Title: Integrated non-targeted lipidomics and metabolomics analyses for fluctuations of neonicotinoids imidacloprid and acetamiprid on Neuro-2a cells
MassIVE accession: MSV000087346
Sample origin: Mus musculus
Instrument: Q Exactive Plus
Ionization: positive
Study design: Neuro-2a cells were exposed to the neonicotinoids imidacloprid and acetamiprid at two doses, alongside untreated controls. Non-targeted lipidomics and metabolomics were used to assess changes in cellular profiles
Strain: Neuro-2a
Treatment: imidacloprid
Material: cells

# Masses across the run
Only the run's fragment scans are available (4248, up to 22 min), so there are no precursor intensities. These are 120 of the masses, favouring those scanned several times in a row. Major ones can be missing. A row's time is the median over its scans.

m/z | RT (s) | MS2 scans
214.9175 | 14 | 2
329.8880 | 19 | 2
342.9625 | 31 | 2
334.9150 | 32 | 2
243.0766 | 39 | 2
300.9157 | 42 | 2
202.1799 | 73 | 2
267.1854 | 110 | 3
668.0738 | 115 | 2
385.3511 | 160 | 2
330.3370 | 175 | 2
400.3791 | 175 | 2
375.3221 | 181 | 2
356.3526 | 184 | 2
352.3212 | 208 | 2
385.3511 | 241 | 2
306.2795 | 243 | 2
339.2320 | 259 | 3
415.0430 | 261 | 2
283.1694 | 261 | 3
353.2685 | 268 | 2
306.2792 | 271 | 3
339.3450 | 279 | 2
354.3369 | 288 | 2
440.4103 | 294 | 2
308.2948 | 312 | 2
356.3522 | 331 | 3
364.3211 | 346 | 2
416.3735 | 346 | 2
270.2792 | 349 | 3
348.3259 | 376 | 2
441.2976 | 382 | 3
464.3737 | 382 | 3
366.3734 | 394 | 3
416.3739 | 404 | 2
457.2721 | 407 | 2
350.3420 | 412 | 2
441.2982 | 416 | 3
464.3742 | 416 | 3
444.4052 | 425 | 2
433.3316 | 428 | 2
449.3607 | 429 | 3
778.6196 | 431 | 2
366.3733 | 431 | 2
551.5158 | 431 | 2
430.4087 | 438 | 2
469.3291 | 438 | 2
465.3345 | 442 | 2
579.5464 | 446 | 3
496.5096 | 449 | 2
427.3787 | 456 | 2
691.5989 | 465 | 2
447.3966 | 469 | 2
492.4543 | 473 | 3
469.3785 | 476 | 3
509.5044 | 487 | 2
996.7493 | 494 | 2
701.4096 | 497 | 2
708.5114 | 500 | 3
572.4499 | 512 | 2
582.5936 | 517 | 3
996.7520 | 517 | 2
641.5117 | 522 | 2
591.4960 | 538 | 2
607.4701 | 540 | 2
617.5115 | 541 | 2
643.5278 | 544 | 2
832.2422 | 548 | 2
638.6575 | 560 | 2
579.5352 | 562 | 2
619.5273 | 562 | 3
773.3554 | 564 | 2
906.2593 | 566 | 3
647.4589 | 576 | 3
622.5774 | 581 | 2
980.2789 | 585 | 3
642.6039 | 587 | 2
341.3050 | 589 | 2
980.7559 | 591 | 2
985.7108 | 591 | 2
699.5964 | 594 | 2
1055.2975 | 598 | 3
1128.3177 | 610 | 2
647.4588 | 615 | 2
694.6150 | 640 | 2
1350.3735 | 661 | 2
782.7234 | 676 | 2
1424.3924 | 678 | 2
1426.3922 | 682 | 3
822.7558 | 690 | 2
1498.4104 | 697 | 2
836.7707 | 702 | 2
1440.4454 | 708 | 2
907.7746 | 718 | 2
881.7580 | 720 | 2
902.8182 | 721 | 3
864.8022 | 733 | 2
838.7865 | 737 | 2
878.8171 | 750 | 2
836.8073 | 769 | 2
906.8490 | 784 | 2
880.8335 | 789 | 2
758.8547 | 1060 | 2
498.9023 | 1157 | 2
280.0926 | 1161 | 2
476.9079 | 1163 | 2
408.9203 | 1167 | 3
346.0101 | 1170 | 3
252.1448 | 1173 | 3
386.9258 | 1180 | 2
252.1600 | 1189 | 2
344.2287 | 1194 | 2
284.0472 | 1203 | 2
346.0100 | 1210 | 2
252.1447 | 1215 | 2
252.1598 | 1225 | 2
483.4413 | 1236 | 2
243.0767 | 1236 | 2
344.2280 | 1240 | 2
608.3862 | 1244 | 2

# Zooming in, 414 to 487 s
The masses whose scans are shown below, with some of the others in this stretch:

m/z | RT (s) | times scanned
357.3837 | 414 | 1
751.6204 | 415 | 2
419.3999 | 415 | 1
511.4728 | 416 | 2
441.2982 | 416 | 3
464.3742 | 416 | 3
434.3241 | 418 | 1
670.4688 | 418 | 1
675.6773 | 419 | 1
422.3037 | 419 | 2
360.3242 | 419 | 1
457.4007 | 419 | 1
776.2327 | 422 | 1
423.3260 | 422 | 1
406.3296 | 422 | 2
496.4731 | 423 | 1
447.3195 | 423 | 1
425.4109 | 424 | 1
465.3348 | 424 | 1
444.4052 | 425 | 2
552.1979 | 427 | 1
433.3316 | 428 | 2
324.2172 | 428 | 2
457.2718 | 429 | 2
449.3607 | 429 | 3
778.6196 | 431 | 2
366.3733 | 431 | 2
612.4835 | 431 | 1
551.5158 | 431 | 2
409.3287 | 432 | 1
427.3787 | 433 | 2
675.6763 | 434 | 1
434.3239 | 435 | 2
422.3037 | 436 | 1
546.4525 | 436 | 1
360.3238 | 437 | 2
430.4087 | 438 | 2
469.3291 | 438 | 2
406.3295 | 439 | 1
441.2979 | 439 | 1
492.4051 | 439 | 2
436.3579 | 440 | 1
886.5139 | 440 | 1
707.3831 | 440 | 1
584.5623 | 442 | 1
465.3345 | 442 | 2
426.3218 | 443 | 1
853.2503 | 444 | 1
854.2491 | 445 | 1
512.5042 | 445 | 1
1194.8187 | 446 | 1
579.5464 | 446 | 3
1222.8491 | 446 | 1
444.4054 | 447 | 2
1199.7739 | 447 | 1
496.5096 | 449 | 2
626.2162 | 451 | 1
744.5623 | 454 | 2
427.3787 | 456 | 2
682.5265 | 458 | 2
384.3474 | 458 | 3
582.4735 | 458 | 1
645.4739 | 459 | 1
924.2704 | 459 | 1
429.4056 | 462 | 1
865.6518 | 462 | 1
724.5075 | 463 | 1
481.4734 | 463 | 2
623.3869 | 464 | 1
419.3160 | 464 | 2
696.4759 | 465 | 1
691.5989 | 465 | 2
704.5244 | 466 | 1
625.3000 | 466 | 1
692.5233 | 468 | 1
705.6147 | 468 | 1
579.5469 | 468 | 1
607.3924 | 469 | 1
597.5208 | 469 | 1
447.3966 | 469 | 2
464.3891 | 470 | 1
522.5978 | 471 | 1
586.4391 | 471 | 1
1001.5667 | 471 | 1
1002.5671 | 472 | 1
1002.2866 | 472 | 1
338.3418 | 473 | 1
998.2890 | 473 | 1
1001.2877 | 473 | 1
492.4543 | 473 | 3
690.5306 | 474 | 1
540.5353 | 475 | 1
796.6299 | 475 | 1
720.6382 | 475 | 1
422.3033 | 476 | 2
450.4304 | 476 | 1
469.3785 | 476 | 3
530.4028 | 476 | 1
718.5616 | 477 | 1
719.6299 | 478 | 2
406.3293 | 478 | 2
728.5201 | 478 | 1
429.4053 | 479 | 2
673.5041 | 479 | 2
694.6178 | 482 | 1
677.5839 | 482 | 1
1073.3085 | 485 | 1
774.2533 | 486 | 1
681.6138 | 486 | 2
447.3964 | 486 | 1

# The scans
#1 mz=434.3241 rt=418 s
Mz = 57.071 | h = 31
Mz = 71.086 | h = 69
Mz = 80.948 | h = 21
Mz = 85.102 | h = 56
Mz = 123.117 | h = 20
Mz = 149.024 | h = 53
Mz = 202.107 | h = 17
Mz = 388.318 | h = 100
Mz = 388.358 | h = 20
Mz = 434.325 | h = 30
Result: Formula candidates: C24H45NNaO4+ 0.09. Low-mass fragments fit 85.102 C6H13+, 71.086 C5H11+, 57.071 C4H9+.

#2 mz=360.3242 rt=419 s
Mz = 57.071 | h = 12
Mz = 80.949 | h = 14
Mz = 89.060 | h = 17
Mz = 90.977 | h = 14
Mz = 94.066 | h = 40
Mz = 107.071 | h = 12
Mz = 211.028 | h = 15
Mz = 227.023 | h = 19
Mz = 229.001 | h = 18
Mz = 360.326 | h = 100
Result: Ion formula C22H43NNaO+; adduct and structure open. This ion alone may not settle the call.

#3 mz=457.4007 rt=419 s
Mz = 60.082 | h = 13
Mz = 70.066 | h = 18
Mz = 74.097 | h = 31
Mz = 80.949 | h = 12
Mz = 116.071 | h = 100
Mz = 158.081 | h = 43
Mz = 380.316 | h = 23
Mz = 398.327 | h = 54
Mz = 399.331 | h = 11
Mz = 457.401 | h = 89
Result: Formula candidates: C26H53N2O4+ 0.36. Low-mass fragments fit 116.071 C5H10NO2+, 74.097 C4H12N+, 70.066 C4H8N+, 60.082 C3H10N+.

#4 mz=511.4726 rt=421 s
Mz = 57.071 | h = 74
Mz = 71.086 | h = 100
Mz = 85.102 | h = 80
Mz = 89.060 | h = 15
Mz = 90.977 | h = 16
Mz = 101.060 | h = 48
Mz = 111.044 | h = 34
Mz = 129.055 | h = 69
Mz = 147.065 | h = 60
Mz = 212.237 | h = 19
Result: Ion formula C32H63O4+; adduct and structure open. Likely class: Fatty Acyls. A better scan would help confirm this.
Peak assignments: 147.065 C6H11O4+; 129.055 C6H9O3+; 111.044 C6H7O2+; 101.060 C5H9O2+; 85.102 C6H13+; 71.086 C5H11+; 57.071 C4H9+

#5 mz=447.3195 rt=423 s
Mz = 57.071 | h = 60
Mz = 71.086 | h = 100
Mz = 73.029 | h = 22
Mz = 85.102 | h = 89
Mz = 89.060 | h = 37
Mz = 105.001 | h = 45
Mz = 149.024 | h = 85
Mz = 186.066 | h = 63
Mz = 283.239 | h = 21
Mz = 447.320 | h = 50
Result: Low-mass fragments fit 89.060 C4H9O2+, 85.102 C6H13+, 73.029 C3H5O2+, 71.086 C5H11+, 57.071 C4H9+.

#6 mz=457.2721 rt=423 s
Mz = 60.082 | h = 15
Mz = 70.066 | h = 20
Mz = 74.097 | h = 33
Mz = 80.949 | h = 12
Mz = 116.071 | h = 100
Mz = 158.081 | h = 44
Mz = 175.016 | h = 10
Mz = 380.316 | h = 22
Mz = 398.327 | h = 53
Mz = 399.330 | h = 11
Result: Low-mass fragments fit 116.071 C5H10NO2+, 74.097 C4H12N+, 70.066 C4H8N+, 60.082 C3H10N+.

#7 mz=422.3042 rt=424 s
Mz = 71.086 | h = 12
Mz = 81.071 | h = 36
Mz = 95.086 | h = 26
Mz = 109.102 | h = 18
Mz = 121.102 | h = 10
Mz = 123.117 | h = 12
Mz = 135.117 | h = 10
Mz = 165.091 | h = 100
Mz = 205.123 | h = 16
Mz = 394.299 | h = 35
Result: Ion formula probably C23H45KNO3+. This ion alone may not settle the call.
Peak assignments: 165.091 C10H13O2+; 135.117 C10H15+; 121.102 C9H13+; 109.102 C8H13+; 95.086 C7H11+; 81.071 C6H9+; 71.086 C5H11+

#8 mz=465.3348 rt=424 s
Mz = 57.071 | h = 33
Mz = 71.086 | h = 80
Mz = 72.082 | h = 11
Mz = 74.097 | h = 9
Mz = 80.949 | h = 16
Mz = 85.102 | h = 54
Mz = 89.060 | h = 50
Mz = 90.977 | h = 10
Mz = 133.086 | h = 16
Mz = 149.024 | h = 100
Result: Low-mass fragments fit 89.060 C4H9O2+, 85.102 C6H13+, 74.097 C4H12N+, 72.082 C4H10N+, 71.086 C5H11+, 57.071 C4H9+.

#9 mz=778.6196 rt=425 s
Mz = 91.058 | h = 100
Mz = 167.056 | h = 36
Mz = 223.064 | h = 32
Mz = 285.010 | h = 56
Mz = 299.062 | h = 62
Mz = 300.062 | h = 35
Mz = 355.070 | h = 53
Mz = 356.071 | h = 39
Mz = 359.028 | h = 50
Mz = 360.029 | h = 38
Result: Unknown.

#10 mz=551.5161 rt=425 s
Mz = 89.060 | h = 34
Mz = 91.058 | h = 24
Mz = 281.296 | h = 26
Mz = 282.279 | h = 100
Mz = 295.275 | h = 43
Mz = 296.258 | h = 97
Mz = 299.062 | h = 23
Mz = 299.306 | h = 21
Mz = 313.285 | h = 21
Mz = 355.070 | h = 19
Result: Low-mass fragments fit 89.060 C4H9O2+.

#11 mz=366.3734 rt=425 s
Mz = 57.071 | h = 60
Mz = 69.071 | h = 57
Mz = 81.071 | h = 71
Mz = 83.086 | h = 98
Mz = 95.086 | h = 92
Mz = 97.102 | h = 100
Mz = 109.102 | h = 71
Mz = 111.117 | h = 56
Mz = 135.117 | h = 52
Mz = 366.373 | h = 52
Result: C24H48NO+; most likely C24H47NO as [M+H]+. No structure assigned. Likely class: Fatty Acyls.
Peak assignments: 366.373 C24H48NO+ precursor; 135.117 C10H15+; 111.117 C8H15+; 109.102 C8H13+; 97.102 C7H13+; 95.086 C7H11+; 83.086 C6H11+; 81.071 C6H9+; 69.071 C5H9+; 57.071 C4H9+

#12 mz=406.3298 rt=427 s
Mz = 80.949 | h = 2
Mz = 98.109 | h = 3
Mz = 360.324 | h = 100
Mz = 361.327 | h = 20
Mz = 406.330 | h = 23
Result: Ion formula probably C23H45NNaO3+. A better scan would help confirm this.
Peak assignments: 406.330 C23H45NNaO3+ precursor; 360.324 C22H43NNaO+
Ranked candidates for C23H45NO3 [M+Na]+: Serinolamide A, CCCCCCCCCCCCCC=CCCC(=O)N(C)C(CO)COC (19%); 11-(dodecanoylamino)undecanoic acid, CCCCCCCCCCCC(=O)NCCCCCCCCCCC(=O)O (3%); not listed (78%)

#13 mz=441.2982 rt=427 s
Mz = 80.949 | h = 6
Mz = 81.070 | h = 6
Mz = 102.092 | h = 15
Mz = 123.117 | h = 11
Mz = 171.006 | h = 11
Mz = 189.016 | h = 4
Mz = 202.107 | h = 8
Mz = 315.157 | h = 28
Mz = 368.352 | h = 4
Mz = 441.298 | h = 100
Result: Tentatively Diisononyl phthalate, CC(C)CCCCCCOC(=O)c1ccccc1C(=O)OCCCCCCC(C)C or a related isomer (C26H42O4, [M+Na]+).
Peak assignments: 441.298 C26H42NaO4+ precursor; 315.157 C17H24NaO4+; 189.016 C8H6NaO4+; 81.070 C6H9+

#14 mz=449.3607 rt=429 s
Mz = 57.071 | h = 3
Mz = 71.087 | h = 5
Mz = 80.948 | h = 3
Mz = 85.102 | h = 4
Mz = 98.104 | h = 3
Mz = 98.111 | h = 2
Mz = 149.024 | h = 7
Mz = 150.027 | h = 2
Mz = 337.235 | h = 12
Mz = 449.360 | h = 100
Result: Ion formula probably C26H50NaO4+.
Peak assignments: 449.360 C26H50NaO4+ precursor; 337.235 C18H34NaO4+; 85.102 C6H13+; 71.087 C5H11+; 57.071 C4H9+
Ranked candidates for C26H50O4 [M+Na]+: bis (2ethylhexyl) sebacate, CCCCC(CC)COC(=O)CCCCCCCCC(=O)OCC(CC)CCCC (8%); bis(6-methylheptyl) decanedioate, CC(C)CCCCCOC(=O)CCCCCCCCC(=O)OCCCCCC(C)C (6%); Dioctyl sebacate, CCCCCCCCOC(=O)CCCCCCCCC(=O)OCCCCCCCC (5%); not listed (81%)

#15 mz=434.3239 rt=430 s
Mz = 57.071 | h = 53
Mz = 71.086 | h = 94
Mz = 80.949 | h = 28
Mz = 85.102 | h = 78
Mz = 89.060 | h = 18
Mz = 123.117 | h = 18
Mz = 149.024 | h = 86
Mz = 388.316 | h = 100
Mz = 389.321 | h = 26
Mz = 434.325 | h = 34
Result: Low-mass fragments fit 89.060 C4H9O2+, 85.102 C6H13+, 71.086 C5H11+, 57.071 C4H9+.

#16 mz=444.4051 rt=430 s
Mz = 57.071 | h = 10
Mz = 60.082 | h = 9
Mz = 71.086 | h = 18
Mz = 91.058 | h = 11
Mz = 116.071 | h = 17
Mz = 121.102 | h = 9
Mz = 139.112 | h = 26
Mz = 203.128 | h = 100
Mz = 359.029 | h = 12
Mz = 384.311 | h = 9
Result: Ion formula probably C26H54NO4+. Likely class: Fatty Acyls. A better scan would help confirm this.
Peak assignments: 203.128 C10H19O4+; 139.112 C9H15O+; 121.102 C9H13+; 71.086 C5H11+; 57.071 C4H9+
Ranked candidates for C26H50O4 [M+NH4]+: Dioctyl sebacate, CCCCCCCCOC(=O)CCCCCCCCC(=O)OCCCCCCCC (22%); not listed (78%)

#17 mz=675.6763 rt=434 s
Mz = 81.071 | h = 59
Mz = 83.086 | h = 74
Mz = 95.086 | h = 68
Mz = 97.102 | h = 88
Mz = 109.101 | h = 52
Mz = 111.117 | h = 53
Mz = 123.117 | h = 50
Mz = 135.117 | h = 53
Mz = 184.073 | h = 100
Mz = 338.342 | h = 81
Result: The ion at 338.342 would be the monomer if this is a proton-bound dimer. Low-mass fragments fit 135.117 C10H15+, 111.117 C8H15+, 109.101 C8H13+, 97.102 C7H13+, 95.086 C7H11+, 83.086 C6H11+, 81.071 C6H9+.

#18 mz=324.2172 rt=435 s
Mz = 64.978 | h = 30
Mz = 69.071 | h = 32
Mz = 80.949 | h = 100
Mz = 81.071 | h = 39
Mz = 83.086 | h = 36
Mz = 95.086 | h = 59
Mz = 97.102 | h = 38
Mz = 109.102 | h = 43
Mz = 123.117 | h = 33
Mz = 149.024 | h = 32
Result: Ion formula probably C18H30NO4+.
Peak assignments: 149.024 C8H5O3+; 109.102 C8H13+; 97.102 C7H13+; 95.086 C7H11+; 83.086 C6H11+; 81.071 C6H9+; 69.071 C5H9+

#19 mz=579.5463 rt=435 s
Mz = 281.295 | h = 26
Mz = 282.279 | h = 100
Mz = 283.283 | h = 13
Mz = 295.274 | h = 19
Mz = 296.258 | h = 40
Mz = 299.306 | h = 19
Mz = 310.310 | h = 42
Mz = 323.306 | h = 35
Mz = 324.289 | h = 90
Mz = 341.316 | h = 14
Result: Unassigned.

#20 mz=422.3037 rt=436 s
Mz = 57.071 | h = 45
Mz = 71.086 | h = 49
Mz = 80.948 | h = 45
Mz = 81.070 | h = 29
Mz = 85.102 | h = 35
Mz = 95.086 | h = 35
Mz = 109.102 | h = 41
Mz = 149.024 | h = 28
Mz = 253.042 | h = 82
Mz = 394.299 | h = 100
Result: Ion formula C23H45KNO3+; adduct and structure open. This ion alone may not settle the call.
Peak assignments: 109.102 C8H13+; 95.086 C7H11+; 85.102 C6H13+; 81.070 C6H9+; 71.086 C5H11+; 57.071 C4H9+

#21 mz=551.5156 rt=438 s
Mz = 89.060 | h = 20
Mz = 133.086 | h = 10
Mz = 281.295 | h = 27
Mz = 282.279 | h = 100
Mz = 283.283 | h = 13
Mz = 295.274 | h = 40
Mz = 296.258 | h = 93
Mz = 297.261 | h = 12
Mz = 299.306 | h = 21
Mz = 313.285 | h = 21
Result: Ion formula probably C34H67N2O3+.
Peak assignments: 313.285 C18H37N2O2+; 299.306 C18H39N2O+; 295.274 C18H35N2O+; 282.279 C18H36NO+; 281.295 C18H37N2+

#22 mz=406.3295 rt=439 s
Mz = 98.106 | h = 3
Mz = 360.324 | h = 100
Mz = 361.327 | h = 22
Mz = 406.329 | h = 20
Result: Ion formula probably C23H45NNaO3+.
Peak assignments: 406.329 C23H45NNaO3+ precursor; 360.324 C22H43NNaO+
Ranked candidates for C23H45NO3 [M+Na]+: Serinolamide A, CCCCCCCCCCCCCC=CCCC(=O)N(C)C(CO)COC (26%); not listed (74%)

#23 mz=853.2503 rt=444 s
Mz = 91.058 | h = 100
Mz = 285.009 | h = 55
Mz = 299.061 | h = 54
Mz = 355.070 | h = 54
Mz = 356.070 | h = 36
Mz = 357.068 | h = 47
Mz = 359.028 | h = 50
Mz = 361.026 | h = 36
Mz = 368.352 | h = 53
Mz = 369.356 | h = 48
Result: Unknown.

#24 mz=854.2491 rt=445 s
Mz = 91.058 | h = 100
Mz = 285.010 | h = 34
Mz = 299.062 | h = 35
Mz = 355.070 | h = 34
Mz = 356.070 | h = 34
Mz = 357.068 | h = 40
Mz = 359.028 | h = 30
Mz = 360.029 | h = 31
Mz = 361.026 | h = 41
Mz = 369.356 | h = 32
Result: Unassigned.

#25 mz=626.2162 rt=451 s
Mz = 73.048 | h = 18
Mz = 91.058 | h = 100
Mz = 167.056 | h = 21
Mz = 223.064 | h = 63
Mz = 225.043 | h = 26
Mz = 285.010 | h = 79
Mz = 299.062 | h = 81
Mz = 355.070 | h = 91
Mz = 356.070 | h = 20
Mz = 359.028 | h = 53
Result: Reads as siloxane background ion.

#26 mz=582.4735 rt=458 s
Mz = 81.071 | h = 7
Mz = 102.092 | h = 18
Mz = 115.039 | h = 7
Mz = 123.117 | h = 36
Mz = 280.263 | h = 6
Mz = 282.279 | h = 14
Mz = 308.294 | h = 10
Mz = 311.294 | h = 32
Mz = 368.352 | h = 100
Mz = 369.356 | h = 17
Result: Low-mass fragments fit 115.039 C5H7O3+, 102.092 C5H12NO+, 81.071 C6H9+.

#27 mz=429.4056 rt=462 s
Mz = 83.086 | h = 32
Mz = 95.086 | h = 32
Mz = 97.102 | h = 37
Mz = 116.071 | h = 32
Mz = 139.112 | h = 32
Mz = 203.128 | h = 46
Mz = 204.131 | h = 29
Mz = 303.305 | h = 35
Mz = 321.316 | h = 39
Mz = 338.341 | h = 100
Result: Ion formula probably C25H53N2O3+. A better scan would help confirm this.
Peak assignments: 338.341 C22H44NO+; 321.316 C22H41O+; 303.305 C22H39+; 139.112 C9H15O+; 116.071 C5H10NO2+; 97.102 C7H13+; 95.086 C7H11+; 83.086 C6H11+

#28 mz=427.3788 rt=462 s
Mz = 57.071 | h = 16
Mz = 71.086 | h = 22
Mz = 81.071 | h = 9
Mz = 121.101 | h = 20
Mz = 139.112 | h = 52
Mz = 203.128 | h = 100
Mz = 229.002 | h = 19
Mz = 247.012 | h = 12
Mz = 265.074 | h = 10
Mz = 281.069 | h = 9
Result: C26H51O4+; most likely C26H50O4 as [M+H]+. No structure assigned. Likely class: Fatty Acyls.
Peak assignments: 203.128 C10H19O4+; 139.112 C9H15O+; 121.101 C9H13+; 81.071 C6H9+; 71.086 C5H11+; 57.071 C4H9+
Ranked candidates for C26H50O4 [M+H]+: Dioctyl sebacate, CCCCCCCCOC(=O)CCCCCCCCC(=O)OCCCCCCCC (23%); bis (2ethylhexyl) sebacate, CCCCC(CC)COC(=O)CCCCCCCCC(=O)OCC(CC)CCCC (17%); bis(2,2,4-trimethylpentyl) decanedioate, CC(C)CC(C)(C)COC(=O)CCCCCCCCC(=O)OCC(C)(C)CC(C)C (6%); bis(6-methylheptyl) decanedioate, CC(C)CCCCCOC(=O)CCCCCCCCC(=O)OCCCCCC(C)C (5%); bis(2-propylpentyl) decanedioate, CCCC(CCC)COC(=O)CCCCCCCCC(=O)OCC(CCC)CCC (3%); not listed (46%)

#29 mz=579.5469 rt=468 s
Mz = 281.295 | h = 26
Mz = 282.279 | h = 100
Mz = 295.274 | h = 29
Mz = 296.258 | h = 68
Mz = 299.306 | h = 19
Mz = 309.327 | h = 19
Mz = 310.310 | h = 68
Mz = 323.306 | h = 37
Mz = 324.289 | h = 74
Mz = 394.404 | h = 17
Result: C36H71N2O3+; most likely C36H70N2O3 as [M+H]+. No structure assigned.
Peak assignments: 394.404 C26H52NO+; 323.306 C20H39N2O+; 309.327 C20H41N2+; 299.306 C18H39N2O+; 295.274 C18H35N2O+; 282.279 C18H36NO+; 281.295 C18H37N2+
Ranked candidates for C36H70N2O3 [M+H]+: CCCCCCCCCCCCCCCC(=O)NCCN(C(C)=O)C(=O)CCCCCCCCCCCCCCC (in silico) (15%); not listed (85%)

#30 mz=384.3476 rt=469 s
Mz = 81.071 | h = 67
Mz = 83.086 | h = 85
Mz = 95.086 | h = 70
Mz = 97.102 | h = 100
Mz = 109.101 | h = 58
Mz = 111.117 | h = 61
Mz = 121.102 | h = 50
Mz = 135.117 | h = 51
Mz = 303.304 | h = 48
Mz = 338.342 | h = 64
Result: Ion formula C23H46NO3+; adduct and structure open.
Peak assignments: 338.342 C22H44NO+; 135.117 C10H15+; 121.102 C9H13+; 111.117 C8H15+; 109.101 C8H13+; 97.102 C7H13+; 95.086 C7H11+; 83.086 C6H11+; 81.071 C6H9+

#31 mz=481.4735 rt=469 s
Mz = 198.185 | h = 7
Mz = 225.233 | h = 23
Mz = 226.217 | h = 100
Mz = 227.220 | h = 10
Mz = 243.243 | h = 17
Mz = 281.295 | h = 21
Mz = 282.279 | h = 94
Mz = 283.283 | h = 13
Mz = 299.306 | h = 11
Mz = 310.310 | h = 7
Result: C30H61N2O2+; most likely C30H60N2O2 as [M+H]+. No structure assigned.
Peak assignments: 299.306 C18H39N2O+; 282.279 C18H36NO+; 281.295 C18H37N2+; 243.243 C14H31N2O+; 226.217 C14H28NO+; 225.233 C14H29N2+; 198.185 C12H24NO+
Ranked candidates for C30H60N2O2 [M+H]+: CCCCCCCCCCCCCCCC(=O)NCCNC(=O)CCCCCCCCCCC (in silico) (18%); not listed (82%)

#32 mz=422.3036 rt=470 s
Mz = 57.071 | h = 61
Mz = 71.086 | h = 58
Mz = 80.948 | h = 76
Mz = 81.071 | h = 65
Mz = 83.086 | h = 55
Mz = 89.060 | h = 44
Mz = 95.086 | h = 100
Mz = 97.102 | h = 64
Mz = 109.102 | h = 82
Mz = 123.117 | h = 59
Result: Ion formula C23H45KNO3+; adduct and structure open. This ion alone may not settle the call.
Peak assignments: 109.102 C8H13+; 97.102 C7H13+; 95.086 C7H11+; 83.086 C6H11+; 81.071 C6H9+; 71.086 C5H11+; 57.071 C4H9+

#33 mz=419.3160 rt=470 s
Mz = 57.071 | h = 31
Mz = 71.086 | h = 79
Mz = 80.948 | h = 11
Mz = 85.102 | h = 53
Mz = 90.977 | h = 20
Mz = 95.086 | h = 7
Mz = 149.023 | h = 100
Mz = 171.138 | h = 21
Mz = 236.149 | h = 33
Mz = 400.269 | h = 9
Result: C26H43O4+; most likely C26H42O4 as [M+H]+. No structure assigned. Likely class: Benzene and substituted derivatives.
Peak assignments: 171.138 C10H19O2+; 149.023 C8H5O3+; 95.086 C7H11+; 85.102 C6H13+; 71.086 C5H11+; 57.071 C4H9+
Ranked candidates for C26H42O4 [M+H]+: Maxacalcitol, C=C1C(=CC=C2CCCC3(C)C2CCC3C(C)OCCC(C)(C)O)CC(O)CC1O (13%); Diisononyl phthalate, CC(C)CCCCCCOC(=O)c1ccccc1C(=O)OCCCCCCC(C)C (11%); Bis(3,5,5-trimethylhexyl) phthalate, CC(CCOC(=O)c1ccccc1C(=O)OCCC(C)CC(C)(C)C)CC(C)(C)C (5%); Octyl decyl phthalate, CCCCCCCCCCOC(=O)c1ccccc1C(=O)OCCCCCCCC (3%); 2-(16-methylheptadecoxycarbonyl)benzoic acid, CC(C)CCCCCCCCCCCCCCCOC(=O)c1ccccc1C(=O)O (3%); not listed (65%)

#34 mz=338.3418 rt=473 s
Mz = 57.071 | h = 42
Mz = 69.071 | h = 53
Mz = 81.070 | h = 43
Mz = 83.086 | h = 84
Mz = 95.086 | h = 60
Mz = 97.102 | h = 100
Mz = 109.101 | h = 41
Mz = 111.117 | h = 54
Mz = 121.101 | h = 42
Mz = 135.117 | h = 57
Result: [M+H]+ of FA 22:1 amide, C22H43NO; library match, given at the level the spectrum supports. Compound class: fatty acid amide.
Peak assignments: 135.117 C10H15+; 121.101 C9H13+; 111.117 C8H15+; 109.101 C8H13+; 97.102 C7H13+; 95.086 C7H11+; 83.086 C6H11+; 81.070 C6H9+; 69.071 C5H9+; 57.071 C4H9+

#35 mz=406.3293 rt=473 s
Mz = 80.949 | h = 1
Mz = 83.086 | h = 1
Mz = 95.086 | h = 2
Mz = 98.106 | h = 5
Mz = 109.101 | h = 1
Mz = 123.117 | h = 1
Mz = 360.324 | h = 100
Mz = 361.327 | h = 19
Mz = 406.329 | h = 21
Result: Ion formula C23H45NNaO3+; adduct and structure open. This ion alone may not settle the call.
Peak assignments: 406.329 C23H45NNaO3+ precursor; 360.324 C22H43NNaO+

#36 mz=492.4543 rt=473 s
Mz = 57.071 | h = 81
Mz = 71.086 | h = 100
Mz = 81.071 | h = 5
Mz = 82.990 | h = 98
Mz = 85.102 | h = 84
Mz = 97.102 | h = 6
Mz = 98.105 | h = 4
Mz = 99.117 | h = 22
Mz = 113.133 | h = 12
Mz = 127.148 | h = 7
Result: Low-mass fragments fit 127.148 C9H19+, 113.133 C8H17+, 99.117 C7H15+, 97.102 C7H13+, 85.102 C6H13+, 81.071 C6H9+, 71.086 C5H11+, 57.071 C4H9+.

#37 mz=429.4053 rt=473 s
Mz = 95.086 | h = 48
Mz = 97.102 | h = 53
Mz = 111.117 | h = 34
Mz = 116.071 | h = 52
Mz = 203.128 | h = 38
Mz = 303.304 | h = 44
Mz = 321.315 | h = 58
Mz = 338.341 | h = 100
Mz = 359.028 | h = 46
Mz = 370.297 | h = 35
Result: Low-mass fragments fit 116.071 C5H10NO2+, 111.117 C8H15+, 97.102 C7H13+, 95.086 C7H11+.

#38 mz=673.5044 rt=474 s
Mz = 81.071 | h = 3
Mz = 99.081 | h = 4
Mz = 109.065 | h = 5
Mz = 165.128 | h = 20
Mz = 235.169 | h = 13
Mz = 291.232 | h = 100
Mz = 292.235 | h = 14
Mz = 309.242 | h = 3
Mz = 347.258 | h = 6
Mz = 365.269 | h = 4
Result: Tentatively CCCCCc1cc(C)c(CCCCCCCCC(=O)OCC(CO)OC(=O)CCCCCCCCc2oc(CCCCC)cc2C)o1 or a related isomer (C41H68O7, [M+H]+). Likely class: Fatty Acyls.
Peak assignments: 365.269 C22H37O4+; 347.258 C22H35O3+; 291.232 C19H31O2+; 235.169 C15H23O2+; 165.128 C11H17O+; 109.065 C7H9O+; 99.081 C6H11O+
Ranked candidates for C41H68O7 [M+H]+: CCCCCc1cc(C)c(CCCCCCCCC(=O)OCC(CO)OC(=O)CCCCCCCCc2oc(CCCCC)cc2C)o1 (41%); CCCCCc1cc(C)c(CCCCCCCCC(=O)OCC(CO)OC(=O)CCCCCCCCCCc2oc(CCC)cc2C)o1 (4%); not listed (55%)

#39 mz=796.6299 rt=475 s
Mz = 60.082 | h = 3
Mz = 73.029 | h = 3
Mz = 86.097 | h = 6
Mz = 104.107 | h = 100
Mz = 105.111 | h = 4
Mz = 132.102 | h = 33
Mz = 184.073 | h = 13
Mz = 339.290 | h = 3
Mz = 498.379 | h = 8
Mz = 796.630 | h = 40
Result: Low-mass fragments fit 104.107 C5H14NO+, 86.097 C5H12N+.

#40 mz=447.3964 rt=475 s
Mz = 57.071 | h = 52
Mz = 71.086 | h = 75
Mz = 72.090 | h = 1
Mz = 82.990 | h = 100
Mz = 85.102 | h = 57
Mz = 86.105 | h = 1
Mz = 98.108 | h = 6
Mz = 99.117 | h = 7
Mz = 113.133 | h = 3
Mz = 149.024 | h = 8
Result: C26H56O3P+; most likely C26H55O3P as [M+H]+. No structure assigned.
Peak assignments: 99.117 C7H15+; 85.102 C6H13+; 82.990 H4O3P+; 71.086 C5H11+; 57.071 C4H9+

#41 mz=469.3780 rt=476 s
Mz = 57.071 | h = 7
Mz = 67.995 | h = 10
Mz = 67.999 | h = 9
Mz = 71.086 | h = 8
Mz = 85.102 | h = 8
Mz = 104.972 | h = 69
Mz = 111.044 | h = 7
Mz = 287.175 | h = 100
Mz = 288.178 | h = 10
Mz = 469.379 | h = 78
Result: C26H55NaO3P+; most likely C26H55O3P as [M+Na]+. No structure assigned.
Peak assignments: 469.379 C26H55NaO3P+ precursor; 287.175 C13H29NaO3P+; 104.972 H3NaO3P+; 85.102 C6H13+; 71.086 C5H11+; 57.071 C4H9+
Ranked candidates for C26H55O3P [M+Na]+: ditridecyl hydrogen phosphite, CCCCCCCCCCCCCOP(O)OCCCCCCCCCCCCC (33%); bis(11-methyldodecyl) hydrogen phosphite, CC(C)CCCCCCCCCCOP(O)OCCCCCCCCCCC(C)C (11%); not listed (56%)

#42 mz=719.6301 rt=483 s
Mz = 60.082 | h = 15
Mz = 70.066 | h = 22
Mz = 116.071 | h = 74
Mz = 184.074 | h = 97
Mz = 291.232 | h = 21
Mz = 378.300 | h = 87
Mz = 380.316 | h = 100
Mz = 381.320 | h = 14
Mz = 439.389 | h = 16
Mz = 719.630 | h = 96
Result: Low-mass fragments fit 116.071 C5H10NO2+, 70.066 C4H8N+, 60.082 C3H10N+.

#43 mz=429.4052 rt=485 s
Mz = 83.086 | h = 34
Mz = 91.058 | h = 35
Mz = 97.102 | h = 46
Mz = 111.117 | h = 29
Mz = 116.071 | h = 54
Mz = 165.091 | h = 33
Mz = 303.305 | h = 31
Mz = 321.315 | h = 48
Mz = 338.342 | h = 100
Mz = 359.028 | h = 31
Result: Formula candidates: C25H53N2O3+ 0.47. Neutral losses: C3H9NO2 to 338.342. Low-mass fragments fit 116.071 C5H10NO2+, 111.117 C8H15+, 97.102 C7H13+, 83.086 C6H11+.

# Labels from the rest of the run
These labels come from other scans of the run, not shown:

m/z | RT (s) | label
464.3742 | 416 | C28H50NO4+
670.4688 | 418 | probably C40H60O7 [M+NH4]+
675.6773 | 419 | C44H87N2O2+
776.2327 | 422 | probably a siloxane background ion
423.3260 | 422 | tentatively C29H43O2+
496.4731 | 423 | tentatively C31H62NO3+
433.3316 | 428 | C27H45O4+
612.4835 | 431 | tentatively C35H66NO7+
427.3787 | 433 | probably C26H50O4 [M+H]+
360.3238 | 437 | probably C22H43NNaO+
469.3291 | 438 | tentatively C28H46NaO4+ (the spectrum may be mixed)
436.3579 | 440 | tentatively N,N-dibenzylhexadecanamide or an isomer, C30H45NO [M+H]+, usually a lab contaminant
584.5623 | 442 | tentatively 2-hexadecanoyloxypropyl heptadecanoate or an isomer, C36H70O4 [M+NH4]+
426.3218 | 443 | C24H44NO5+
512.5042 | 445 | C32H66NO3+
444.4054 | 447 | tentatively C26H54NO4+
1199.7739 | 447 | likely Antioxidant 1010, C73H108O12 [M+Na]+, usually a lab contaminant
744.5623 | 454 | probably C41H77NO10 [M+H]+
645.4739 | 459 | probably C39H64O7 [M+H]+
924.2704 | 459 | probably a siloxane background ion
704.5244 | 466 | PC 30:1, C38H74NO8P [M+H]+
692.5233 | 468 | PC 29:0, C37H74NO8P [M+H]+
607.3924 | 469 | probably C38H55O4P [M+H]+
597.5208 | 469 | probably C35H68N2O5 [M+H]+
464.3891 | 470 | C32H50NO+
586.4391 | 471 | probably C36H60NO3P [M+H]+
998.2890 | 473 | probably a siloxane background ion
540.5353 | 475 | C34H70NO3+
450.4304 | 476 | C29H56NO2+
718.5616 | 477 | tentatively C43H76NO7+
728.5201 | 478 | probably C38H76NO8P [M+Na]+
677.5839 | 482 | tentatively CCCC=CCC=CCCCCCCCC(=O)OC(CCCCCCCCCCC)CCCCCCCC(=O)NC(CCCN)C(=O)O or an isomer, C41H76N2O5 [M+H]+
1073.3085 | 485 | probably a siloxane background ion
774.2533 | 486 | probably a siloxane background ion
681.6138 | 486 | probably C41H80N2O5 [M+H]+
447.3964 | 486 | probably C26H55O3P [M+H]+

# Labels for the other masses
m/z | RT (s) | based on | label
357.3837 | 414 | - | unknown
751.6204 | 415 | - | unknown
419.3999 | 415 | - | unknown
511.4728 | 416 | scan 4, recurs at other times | probably C32H63O4+ (perhaps background, or a peak's tail)
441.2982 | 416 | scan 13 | tentatively Diisononyl phthalate or an isomer, C26H42O4 [M+Na]+, usually a lab contaminant
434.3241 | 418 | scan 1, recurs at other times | unknown (perhaps background, or a peak's tail)
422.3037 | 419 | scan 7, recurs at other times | tentatively C23H45KNO3+ (perhaps background, or a peak's tail)
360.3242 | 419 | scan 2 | probably C22H43NNaO+
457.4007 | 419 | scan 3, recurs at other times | unknown (perhaps background, or a peak's tail)
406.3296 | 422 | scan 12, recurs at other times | tentatively C23H45NNaO3+ (perhaps background, or a peak's tail)
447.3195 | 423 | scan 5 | unknown
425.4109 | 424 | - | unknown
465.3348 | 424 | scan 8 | unknown
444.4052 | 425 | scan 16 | tentatively C26H54NO4+
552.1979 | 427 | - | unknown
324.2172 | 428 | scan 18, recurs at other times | tentatively C18H30NO4+ (perhaps background, or a peak's tail)
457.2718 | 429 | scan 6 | unknown
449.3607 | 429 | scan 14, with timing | probably [M+Na]+ of the molecule that gives 427.3787 (C26H50O4)
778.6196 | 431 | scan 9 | unknown
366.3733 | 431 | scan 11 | probably C24H47NO [M+H]+
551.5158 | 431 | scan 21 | tentatively C34H67N2O3+
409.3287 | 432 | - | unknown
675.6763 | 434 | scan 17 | unknown
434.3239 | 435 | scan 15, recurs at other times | unknown (perhaps background, or a peak's tail)
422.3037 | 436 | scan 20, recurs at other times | probably C23H45KNO3+ (perhaps background, or a peak's tail)
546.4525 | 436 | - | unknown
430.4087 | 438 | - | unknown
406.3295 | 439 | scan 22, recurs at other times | tentatively C23H45NNaO3+ (perhaps background, or a peak's tail)
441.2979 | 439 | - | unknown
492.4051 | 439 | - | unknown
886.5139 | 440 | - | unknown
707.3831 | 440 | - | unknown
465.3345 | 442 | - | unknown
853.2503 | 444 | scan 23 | unknown
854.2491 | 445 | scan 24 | unknown
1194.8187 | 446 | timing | probably [M+NH4]+ of the molecule that gives 1199.7739 (likely Antioxidant 1010), usually a lab contaminant
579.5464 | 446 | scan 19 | unknown
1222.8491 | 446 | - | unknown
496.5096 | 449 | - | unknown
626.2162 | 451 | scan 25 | probably a siloxane background ion
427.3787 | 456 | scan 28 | probably C26H50O4 [M+H]+
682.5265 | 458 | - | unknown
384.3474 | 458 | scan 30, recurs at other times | C23H46NO3+ (perhaps background, or a peak's tail)
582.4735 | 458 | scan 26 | unknown
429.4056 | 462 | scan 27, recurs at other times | tentatively C25H53N2O3+ (perhaps background, or a peak's tail)
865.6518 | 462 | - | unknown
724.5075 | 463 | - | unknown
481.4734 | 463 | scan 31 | probably C30H60N2O2 [M+H]+
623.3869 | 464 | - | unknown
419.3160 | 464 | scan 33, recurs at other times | probably C26H42O4 [M+H]+ (perhaps background, or a peak's tail)
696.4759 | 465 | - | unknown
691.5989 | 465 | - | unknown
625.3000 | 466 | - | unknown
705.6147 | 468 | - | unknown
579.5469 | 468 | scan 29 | probably C36H70N2O3 [M+H]+
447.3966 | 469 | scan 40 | probably C26H55O3P [M+H]+
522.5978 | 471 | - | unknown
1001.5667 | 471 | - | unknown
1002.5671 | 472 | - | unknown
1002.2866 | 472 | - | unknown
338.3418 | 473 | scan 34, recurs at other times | putatively FA 22:1 amide, C22H43NO [M+H]+, usually a lab contaminant (perhaps background, or a peak's tail)
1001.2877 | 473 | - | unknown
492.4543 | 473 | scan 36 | unknown
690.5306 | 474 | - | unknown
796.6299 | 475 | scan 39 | unknown
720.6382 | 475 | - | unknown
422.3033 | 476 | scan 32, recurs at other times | probably C23H45KNO3+ (perhaps background, or a peak's tail)
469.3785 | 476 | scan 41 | probably C26H55O3P [M+Na]+
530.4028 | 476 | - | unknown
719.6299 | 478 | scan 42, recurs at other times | unknown (perhaps background, or a peak's tail)
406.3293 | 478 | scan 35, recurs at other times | probably C23H45NNaO3+ (perhaps background, or a peak's tail)
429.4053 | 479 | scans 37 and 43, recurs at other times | unknown (perhaps background, or a peak's tail)
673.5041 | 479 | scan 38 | tentatively CCCCCc1cc(C)c(CCCCCCCCC(=O)OCC(CO)OC(=O)CCCCCCCCc2oc(CCCCC)cc2C)o1 or an isomer, C41H68O7 [M+H]+
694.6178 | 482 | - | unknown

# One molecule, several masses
- At 433 s, 2 masses probably come from one molecule, C26H50O4: 427.3787 [M+H]+ and 449.3607 [M+Na]+.
- At 447 s, 2 masses probably come from one molecule, likely Antioxidant 1010 (C73H108O12), usually a lab contaminant: 1199.7739 [M+Na]+ and 1194.8187 [M+NH4]+.